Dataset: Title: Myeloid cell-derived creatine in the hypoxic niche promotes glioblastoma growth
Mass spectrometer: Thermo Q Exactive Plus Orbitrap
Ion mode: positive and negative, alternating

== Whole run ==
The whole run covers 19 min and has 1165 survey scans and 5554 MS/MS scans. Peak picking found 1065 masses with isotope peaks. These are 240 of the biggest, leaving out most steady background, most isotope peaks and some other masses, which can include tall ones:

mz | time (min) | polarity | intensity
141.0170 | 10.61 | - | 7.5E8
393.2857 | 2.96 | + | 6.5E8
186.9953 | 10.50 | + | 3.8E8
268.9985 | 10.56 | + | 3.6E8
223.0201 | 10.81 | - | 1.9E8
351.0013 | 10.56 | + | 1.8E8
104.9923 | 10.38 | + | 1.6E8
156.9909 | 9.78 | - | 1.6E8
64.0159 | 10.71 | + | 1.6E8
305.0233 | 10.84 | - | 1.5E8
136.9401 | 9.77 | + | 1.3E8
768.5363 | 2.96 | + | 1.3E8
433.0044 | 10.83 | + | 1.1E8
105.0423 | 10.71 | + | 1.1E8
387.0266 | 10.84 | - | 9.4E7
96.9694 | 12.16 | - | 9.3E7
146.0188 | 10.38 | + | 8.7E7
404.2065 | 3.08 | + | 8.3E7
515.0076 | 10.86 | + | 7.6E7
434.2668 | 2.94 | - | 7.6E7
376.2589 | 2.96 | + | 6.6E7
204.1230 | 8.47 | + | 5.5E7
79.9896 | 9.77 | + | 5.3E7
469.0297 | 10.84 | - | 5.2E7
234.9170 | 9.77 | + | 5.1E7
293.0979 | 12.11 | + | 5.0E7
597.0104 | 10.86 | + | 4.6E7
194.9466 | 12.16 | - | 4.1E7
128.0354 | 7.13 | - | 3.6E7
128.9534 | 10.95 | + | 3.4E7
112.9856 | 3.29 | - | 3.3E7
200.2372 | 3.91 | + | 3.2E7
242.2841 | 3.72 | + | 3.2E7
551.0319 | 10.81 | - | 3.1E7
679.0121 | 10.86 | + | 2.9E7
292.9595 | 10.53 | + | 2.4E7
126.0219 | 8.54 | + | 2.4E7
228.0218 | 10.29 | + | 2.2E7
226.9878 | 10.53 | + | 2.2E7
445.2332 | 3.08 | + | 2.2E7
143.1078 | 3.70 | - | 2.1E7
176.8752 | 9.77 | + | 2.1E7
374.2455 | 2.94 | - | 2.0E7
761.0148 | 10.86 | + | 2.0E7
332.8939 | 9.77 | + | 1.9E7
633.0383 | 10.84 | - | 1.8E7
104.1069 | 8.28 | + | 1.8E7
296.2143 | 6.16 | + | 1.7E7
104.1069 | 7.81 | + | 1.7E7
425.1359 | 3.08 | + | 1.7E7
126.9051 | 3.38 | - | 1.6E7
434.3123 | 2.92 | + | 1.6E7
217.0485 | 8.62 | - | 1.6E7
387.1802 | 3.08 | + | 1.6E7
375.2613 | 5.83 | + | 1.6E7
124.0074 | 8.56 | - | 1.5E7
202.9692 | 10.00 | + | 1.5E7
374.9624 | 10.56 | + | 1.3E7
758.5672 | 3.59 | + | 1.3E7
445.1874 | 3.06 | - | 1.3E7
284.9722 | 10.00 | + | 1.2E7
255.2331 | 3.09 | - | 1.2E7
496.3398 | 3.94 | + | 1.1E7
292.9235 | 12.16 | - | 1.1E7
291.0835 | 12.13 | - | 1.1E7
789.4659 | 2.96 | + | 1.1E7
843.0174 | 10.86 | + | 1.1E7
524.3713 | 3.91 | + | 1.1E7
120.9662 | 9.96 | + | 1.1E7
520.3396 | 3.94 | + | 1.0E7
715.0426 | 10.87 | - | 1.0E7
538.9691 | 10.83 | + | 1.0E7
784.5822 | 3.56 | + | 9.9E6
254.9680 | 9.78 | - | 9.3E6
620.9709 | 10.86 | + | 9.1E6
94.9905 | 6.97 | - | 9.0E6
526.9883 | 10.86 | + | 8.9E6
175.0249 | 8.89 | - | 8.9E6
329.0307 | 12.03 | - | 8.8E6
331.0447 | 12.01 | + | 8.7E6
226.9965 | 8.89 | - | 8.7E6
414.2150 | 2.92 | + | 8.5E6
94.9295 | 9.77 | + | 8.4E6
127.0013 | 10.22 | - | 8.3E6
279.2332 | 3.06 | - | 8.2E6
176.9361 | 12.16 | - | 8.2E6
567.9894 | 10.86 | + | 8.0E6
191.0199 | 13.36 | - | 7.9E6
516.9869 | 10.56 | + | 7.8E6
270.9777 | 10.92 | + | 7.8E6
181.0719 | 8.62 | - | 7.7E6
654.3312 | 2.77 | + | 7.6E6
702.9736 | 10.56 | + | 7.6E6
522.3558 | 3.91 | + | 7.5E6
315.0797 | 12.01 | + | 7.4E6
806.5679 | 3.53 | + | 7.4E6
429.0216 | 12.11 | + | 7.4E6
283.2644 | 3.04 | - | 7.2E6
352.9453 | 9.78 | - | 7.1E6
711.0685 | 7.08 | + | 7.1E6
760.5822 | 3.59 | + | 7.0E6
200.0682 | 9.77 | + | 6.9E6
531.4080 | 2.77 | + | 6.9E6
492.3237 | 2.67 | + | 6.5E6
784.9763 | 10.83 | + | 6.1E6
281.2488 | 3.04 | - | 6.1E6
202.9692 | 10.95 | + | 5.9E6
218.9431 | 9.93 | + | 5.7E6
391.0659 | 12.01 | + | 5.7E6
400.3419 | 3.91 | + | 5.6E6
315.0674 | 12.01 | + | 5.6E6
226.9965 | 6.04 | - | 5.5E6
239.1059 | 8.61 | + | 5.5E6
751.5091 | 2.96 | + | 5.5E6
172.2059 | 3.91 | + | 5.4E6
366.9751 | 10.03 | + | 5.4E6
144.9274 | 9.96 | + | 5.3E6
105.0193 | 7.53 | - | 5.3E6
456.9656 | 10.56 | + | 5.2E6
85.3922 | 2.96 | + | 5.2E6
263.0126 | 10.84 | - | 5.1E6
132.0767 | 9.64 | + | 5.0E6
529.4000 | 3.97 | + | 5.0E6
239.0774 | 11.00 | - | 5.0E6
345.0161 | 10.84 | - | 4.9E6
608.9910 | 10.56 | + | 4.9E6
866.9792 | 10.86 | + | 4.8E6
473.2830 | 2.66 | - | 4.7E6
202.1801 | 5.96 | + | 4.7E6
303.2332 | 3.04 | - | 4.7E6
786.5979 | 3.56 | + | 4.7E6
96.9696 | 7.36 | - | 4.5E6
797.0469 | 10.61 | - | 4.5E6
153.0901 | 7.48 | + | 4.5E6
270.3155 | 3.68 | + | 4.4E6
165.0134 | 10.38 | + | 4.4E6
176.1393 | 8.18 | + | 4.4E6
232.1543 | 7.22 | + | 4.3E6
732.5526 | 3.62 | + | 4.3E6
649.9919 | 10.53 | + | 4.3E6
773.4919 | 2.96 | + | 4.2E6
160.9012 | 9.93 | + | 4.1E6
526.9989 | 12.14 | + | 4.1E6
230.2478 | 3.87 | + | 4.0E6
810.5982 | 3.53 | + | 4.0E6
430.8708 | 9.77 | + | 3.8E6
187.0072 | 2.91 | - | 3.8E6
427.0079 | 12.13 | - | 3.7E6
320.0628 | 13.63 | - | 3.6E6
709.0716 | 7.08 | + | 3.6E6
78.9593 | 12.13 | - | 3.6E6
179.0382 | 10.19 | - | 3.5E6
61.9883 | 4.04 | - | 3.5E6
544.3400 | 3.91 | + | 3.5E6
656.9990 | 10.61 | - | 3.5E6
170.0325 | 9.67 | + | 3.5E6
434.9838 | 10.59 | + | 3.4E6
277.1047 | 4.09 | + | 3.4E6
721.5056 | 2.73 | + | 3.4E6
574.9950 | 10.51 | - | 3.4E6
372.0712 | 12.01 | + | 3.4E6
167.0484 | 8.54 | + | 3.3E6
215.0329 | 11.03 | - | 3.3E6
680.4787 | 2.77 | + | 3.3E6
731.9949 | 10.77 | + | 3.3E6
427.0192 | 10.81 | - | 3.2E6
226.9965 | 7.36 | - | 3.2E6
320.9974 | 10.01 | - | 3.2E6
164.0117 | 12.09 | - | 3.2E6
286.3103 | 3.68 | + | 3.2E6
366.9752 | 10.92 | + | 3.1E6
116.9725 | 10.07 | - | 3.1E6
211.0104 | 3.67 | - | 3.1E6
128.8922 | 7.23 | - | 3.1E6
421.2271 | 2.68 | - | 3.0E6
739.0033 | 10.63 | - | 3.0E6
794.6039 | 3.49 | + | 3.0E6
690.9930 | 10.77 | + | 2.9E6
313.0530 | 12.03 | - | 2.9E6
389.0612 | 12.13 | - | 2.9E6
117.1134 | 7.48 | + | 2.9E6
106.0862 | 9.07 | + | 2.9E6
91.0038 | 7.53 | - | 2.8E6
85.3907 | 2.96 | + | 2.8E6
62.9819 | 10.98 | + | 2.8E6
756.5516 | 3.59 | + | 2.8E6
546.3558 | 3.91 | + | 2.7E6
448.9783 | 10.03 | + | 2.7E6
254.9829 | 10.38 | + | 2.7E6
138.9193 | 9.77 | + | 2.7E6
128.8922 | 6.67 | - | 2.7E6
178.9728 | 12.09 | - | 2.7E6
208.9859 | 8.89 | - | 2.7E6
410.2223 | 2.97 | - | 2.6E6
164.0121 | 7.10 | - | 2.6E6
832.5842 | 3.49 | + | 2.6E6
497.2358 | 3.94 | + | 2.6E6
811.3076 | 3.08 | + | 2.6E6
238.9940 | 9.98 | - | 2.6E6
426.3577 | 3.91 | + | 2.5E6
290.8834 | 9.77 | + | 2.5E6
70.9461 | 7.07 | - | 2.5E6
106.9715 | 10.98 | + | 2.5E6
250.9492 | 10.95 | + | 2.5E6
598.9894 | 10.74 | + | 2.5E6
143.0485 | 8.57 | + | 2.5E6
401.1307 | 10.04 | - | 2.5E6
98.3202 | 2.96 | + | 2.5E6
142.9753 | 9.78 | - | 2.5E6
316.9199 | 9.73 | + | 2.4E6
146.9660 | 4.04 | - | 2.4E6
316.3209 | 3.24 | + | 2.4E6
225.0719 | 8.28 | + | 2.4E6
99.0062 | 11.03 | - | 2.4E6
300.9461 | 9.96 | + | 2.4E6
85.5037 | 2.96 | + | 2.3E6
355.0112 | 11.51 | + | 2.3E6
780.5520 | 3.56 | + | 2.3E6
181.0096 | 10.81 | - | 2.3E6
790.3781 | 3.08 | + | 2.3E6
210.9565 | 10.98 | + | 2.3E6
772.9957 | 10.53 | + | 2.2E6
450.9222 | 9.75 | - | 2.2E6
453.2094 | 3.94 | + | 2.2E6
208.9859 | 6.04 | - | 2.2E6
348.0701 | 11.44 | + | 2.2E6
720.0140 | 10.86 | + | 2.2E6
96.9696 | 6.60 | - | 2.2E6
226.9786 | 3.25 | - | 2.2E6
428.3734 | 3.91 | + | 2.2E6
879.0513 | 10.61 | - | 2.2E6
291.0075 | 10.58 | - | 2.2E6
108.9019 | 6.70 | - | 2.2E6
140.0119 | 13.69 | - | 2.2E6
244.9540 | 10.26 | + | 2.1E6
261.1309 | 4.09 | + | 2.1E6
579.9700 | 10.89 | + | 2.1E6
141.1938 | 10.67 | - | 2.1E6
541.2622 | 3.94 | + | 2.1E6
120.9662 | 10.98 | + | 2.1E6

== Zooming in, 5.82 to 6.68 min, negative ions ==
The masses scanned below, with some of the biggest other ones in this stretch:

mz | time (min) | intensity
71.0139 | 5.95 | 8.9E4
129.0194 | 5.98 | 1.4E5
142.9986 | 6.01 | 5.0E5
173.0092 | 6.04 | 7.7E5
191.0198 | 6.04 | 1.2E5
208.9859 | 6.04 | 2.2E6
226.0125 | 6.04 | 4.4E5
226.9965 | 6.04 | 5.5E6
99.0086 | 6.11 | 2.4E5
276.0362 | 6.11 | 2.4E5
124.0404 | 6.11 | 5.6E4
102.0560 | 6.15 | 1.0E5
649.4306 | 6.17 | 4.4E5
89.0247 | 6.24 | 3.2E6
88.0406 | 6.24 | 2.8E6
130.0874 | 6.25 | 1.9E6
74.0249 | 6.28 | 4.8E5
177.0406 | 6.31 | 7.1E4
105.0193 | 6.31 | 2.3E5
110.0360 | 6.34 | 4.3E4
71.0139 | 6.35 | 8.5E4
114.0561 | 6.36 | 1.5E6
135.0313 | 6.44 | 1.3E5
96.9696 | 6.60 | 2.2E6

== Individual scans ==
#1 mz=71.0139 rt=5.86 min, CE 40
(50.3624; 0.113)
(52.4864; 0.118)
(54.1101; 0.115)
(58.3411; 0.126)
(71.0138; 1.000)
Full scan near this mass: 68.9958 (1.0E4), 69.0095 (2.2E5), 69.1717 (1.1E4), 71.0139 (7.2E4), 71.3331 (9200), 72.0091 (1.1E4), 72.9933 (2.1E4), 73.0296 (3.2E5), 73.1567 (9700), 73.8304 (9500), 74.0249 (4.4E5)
Composition C3H3O2-; not identified further. Possibly formed in the source.

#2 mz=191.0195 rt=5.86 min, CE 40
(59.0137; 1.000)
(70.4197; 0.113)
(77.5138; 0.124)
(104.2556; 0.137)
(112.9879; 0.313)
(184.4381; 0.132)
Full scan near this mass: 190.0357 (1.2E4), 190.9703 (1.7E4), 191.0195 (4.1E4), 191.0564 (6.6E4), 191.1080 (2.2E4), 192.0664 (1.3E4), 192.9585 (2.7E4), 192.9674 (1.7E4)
Likely formula C6H8O7 ([M-H]-, ion C6H7O7-). A better scan would help confirm this. Estimated probability 0.80. The spectrum may be mixed.
Chance of each structure for C6H8O7 [M-H]-:
- O=C1OC(C(O)CO)C(O)=C1OO (0.08)
- 5-[(1S)-1,2-dihydroxyethyl]-3,3-dihydroxyoxolane-2,4-dione, O=C1OC(C(O)CO)C(=O)C1(O)O (0.07)
- dehydroascorbate (bicyclic form), O=C1OC2C(O)COC2(O)C1(O)O (0.05)
- 5-[(1S)-1,2-dihydroxyethyl]-3,4,5-trihydroxyfuran-2-one, O=C1OC(O)(C(O)CO)C(O)=C1O (0.04)
- O=C1OC(C(O)CO)C(O)(O)C1=O (in silico) (0.03)
- something else (0.73)
Peak formulas, by exact mass:
- m/z 112.9879 C4HO4- (C2H6O3 lost)
- m/z 59.0137 C2H3O2-

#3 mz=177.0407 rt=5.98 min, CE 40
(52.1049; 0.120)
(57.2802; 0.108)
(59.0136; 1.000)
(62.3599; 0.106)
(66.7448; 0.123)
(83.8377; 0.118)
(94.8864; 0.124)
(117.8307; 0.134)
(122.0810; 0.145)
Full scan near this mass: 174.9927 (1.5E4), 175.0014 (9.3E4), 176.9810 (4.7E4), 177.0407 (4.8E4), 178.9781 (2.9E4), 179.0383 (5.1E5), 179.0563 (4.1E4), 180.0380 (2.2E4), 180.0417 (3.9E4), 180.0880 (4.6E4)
Best ion formula, uncertain: C6H9O6-. Estimated probability 0.75.
Peak formulas, by exact mass:
- m/z 59.0136 C2H3O2-

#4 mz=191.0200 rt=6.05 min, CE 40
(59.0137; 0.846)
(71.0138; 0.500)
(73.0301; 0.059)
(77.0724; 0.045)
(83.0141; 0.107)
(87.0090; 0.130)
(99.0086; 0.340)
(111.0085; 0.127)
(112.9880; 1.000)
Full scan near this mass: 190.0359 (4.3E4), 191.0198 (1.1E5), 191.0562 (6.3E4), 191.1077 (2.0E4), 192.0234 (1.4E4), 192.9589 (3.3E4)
Likely formula C6H8O7 ([M-H]-, ion C6H7O7-). Estimated probability 0.86.
Chance of each structure for C6H8O7 [M-H]-:
- O=C1OC(C(O)CO)C(O)=C1OO (0.07)
- 5-[(1S)-1,2-dihydroxyethyl]-3,3-dihydroxyoxolane-2,4-dione, O=C1OC(C(O)CO)C(=O)C1(O)O (0.07)
- dehydroascorbate (bicyclic form), O=C1OC2C(O)COC2(O)C1(O)O (0.05)
- 5-[(1S)-1,2-dihydroxyethyl]-3,4,5-trihydroxyfuran-2-one, O=C1OC(O)(C(O)CO)C(O)=C1O (0.04)
- O=C1OC(C(O)CO)C(O)(O)C1=O (in silico) (0.03)
- something else (0.74)
Peak formulas, by exact mass:
- m/z 112.9880 C4HO4- (C2H6O3 lost)
- m/z 111.0085 C5H3O3- (CH4O4 lost)
- m/z 99.0086 C4H3O3- (C2H4O4 lost)
- m/z 87.0090 C3H3O3-
- m/z 83.0141 C4H3O2-
- m/z 73.0301 C3H5O2-
- m/z 71.0138 C3H3O2-
- m/z 59.0137 C2H3O2-

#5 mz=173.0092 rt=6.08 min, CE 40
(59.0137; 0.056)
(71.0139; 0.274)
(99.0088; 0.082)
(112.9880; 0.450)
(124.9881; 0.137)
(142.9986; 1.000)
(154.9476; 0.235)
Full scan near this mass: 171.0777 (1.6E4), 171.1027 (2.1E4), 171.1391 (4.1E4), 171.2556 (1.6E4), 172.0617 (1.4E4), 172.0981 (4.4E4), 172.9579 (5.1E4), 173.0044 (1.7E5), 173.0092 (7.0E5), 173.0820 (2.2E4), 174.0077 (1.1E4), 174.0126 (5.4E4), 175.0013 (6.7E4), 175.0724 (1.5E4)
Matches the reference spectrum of Dehydroascorbic acid. Formula C6H6O6, ion [M-H]-, structure O=C1OC(C(O)CO)C(=O)C1=O. Stereochemistry is not determined.
Peak formulas, by exact mass:
- m/z 142.9986 C5H3O5- (CH2O lost)
- m/z 112.9880 C4HO4- (*C1OC(=O)C(=O)C1=O)
- m/z 99.0088 C4H3O3- (C2H2O3 lost)
- m/z 71.0139 C3H3O2-
- m/z 59.0137 C2H3O2- acetate or sugar cross-ring ion

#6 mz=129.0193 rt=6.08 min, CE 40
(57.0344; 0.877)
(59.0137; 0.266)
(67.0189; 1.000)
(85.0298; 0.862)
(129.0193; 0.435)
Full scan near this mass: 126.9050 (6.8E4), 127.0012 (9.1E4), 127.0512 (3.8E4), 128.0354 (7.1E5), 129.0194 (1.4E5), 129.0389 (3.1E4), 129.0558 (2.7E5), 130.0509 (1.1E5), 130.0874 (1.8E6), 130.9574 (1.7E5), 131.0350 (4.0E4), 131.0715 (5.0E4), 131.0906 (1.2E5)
Likely formula C5H6O4 ([M-H]-, ion C5H5O4-). Estimated probability 0.96.
Chance of each structure for C5H6O4 [M-H]-:
- 3-hydroxy-2,3-dihydrofuran-5-carboxylic acid, O=C(O)C1=CC(O)CO1 (0.07)
- 5-hydroxy-5-(hydroxymethyl)furan-2-one, O=C1C=CC(O)(CO)O1 (0.05)
- O=C(O)C(O)=CC=CO (in silico) (0.03)
- something else (0.85)
Peak formulas, by exact mass:
- m/z 129.0193 C5H5O4- (precursor)
- m/z 85.0298 C4H5O2- (CO2 lost)
- m/z 67.0189 C4H3O- (CH2O3 lost)
- m/z 59.0137 C2H3O2- (C3H2O2 lost)
- m/z 57.0344 C3H5O- (C2O3 lost)

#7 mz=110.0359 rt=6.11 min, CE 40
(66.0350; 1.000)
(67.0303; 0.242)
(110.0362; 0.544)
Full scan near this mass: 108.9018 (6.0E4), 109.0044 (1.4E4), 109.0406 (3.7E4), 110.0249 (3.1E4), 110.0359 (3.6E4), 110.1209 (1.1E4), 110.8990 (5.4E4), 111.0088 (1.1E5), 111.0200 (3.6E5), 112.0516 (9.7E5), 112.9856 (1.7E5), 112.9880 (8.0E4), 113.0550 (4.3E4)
Likely formula C4H5N3O ([M-H]-, ion C4H4N3O-). The spectrum may be mixed.

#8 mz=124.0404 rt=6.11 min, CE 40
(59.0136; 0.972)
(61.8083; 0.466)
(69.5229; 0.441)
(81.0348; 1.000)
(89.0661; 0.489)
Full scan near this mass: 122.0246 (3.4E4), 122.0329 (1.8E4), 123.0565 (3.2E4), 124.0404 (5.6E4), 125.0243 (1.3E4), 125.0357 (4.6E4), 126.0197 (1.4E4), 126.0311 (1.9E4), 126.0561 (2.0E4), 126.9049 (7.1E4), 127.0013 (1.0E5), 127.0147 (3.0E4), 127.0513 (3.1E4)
Composition C6H6NO2-; not identified further. Estimated probability 0.96.
Chance of each structure for C6H7NO2 [M-H]-:
- 4-Aminocatechol, Nc1ccc(O)c(O)c1 (0.17)
- something else (0.83)
Peak formulas, by exact mass:
- m/z 81.0348 C5H5O- (HNCO lost)
- m/z 59.0136 C2H3O2- (C4H3N lost)

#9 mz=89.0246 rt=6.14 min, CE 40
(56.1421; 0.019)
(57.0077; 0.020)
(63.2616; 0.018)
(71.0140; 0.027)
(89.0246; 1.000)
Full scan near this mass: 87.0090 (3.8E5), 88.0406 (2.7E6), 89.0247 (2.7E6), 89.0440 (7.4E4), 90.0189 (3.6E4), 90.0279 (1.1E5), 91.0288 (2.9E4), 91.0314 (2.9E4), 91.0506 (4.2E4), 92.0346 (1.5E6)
Composition C3H5O3-; not identified further. A better scan would help confirm this.

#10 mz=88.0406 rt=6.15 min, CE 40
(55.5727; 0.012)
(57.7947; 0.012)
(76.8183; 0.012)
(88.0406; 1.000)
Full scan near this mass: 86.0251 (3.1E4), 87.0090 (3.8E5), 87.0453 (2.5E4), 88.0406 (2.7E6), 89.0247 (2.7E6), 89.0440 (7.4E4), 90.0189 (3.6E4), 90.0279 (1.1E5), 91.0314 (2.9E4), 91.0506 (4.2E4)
Best ion formula, uncertain: C3H6NO2-. Possibly formed in the source.

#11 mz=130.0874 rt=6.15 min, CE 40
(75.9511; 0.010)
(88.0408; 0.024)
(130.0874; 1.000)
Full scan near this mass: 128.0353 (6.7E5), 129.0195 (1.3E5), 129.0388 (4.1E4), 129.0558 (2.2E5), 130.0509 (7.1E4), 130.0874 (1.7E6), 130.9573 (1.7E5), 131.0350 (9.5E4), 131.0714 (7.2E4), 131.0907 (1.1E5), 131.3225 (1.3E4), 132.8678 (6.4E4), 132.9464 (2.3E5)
Composition C6H12NO2-; not identified further. A better scan would help confirm this. Estimated probability 0.96.
Peak formulas, by exact mass:
- m/z 130.0874 C6H12NO2- (precursor)
- m/z 88.0408 C3H6NO2- (C3H6 lost)

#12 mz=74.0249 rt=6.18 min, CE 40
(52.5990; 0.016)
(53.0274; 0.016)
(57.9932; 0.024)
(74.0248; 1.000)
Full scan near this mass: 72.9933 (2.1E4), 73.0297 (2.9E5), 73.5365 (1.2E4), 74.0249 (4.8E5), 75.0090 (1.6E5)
Composition C2H4NO2-; not identified further. Possibly formed in the source.

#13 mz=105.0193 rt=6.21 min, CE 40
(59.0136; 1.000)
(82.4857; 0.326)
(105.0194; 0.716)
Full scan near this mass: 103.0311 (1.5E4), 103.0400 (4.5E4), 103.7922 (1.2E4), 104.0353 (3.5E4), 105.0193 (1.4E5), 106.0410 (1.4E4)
Composition C3H5O4-; not identified further. A better scan would help confirm this. Estimated probability 0.98.
Peak formulas, by exact mass:
- m/z 105.0194 C3H5O4- (precursor)
- m/z 59.0136 C2H3O2- (CH2O2 lost)

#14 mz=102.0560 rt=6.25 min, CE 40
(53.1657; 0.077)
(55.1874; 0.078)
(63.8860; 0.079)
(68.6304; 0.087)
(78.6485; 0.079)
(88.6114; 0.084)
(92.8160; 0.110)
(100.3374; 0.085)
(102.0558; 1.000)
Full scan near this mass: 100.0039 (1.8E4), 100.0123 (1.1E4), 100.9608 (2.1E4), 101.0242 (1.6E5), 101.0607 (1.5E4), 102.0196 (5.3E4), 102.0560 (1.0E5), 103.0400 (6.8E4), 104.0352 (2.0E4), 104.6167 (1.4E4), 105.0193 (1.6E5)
Composition C4H8NO2-; not identified further. A better scan would help confirm this.

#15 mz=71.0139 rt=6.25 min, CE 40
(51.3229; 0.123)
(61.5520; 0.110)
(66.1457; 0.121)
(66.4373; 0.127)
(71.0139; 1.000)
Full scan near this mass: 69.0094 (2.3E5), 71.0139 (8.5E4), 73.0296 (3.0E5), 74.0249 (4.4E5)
Composition C3H3O2-; not identified further. A better scan would help confirm this.

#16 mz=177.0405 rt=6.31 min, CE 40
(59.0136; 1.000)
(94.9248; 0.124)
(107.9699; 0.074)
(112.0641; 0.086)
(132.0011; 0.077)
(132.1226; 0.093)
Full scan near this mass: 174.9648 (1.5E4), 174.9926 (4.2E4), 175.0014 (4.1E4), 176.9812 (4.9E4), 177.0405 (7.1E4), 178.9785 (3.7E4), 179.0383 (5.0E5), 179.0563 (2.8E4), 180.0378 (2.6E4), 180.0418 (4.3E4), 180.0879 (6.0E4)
Composition C6H9O6-; not identified further. Estimated probability 0.95.
Peak formulas, by exact mass:
- m/z 59.0136 C2H3O2-

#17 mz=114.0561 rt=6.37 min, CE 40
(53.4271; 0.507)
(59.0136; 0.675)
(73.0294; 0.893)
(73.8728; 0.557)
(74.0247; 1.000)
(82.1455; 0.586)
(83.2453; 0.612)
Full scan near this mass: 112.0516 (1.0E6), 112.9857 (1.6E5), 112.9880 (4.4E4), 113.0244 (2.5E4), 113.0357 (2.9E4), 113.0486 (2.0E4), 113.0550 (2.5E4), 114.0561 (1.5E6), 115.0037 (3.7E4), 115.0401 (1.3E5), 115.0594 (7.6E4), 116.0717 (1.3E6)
Likely formula C5H9NO2 ([M-H]-, ion C5H8NO2-). Estimated probability 0.76.
Chance of each structure for C5H9NO2 [M-H]-:
- prop-2-enyl N-hydroxyethanimidate, C=CCOC(C)=NO (0.06)
- 2-(prop-1-en-2-ylamino)acetic acid, C=C(C)NCC(=O)O (0.04)
- something else (0.90)
Peak formulas, by exact mass:
- m/z 74.0247 C2H4NO2- (C3H4 lost)
- m/z 73.0294 C3H5O2- (C2H3N lost)
- m/z 59.0136 C2H3O2- (C3H5N lost)

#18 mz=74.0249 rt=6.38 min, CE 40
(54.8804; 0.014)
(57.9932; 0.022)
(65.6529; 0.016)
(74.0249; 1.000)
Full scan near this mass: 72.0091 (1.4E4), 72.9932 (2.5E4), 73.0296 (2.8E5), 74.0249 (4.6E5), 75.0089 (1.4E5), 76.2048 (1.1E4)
Composition C2H4NO2-; not identified further. Possibly formed in the source.

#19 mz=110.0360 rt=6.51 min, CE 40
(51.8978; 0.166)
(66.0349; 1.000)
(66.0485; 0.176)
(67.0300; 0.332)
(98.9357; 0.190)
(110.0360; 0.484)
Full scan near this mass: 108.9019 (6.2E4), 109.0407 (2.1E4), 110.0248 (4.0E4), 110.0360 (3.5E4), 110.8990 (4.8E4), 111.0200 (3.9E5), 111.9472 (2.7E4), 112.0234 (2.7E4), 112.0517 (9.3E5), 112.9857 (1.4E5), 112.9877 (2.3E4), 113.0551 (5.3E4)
Likely formula C4H5N3O ([M-H]-, ion C4H4N3O-). The spectrum may be mixed.

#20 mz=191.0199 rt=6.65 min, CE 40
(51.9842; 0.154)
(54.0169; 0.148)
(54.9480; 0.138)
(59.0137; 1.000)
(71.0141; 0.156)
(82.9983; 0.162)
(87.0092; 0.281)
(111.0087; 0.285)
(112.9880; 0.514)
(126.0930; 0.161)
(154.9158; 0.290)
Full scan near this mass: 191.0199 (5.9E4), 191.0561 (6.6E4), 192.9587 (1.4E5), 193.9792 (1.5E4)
Composition C6H7O7-; not identified further. Estimated probability 1.00.
Peak formulas, by exact mass:
- m/z 112.9880 C4HO4- (C2H6O3 lost)
- m/z 111.0087 C5H3O3- (CH4O4 lost)
- m/z 87.0092 C3H3O3-
- m/z 71.0141 C3H3O2-
- m/z 59.0137 C2H3O2-

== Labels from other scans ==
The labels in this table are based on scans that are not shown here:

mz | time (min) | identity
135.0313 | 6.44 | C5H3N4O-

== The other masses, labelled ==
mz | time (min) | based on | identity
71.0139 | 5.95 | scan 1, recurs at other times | probably C3H3O2- (perhaps background, or a peak's tail)
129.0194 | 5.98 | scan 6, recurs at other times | probably C5H6O4 [M-H]- (perhaps background, or a peak's tail)
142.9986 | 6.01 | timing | probably an in-source fragment of the molecule that gives 173.0092 (putatively Dehydroascorbic acid)
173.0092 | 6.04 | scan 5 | putatively Dehydroascorbic acid, C6H6O6 [M-H]-
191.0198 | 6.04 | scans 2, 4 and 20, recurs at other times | probably C6H8O7 [M-H]- (the spectrum may be mixed) (perhaps background, or a peak's tail)
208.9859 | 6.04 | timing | probably [M+Cl]- of the molecule that gives 173.0092 (putatively Dehydroascorbic acid)
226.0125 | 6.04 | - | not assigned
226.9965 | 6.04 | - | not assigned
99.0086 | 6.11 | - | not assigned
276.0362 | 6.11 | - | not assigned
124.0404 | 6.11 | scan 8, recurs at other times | C6H6NO2- (perhaps background, or a peak's tail)
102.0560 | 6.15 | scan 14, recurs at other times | probably C4H8NO2- (perhaps background, or a peak's tail)
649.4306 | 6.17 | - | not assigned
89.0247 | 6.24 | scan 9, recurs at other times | probably C3H5O3- (perhaps background, or a peak's tail)
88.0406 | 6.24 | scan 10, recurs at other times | tentatively C3H6NO2- (perhaps background, or a peak's tail)
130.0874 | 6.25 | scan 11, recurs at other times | probably C6H12NO2- (perhaps background, or a peak's tail)
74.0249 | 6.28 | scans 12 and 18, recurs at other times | probably C2H4NO2- (perhaps background, or a peak's tail)
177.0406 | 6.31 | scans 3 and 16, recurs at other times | tentatively C6H9O6- (perhaps background, or a peak's tail)
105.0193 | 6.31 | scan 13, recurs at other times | probably C3H5O4- (perhaps background, or a peak's tail)
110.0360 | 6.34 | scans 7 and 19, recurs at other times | probably C4H5N3O [M-H]- (the spectrum may be mixed) (perhaps background, or a peak's tail)
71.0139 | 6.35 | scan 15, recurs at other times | probably C3H3O2- (perhaps background, or a peak's tail)
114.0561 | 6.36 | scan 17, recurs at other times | probably C5H9NO2 [M-H]- (perhaps background, or a peak's tail)
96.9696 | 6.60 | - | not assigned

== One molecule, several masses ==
- At 6.04 min, 3 masses probably come from one molecule, putatively Dehydroascorbic acid (C6H6O6): 173.0092 [M-H]-, 208.9859 [M+Cl]- and 142.9986 fragment.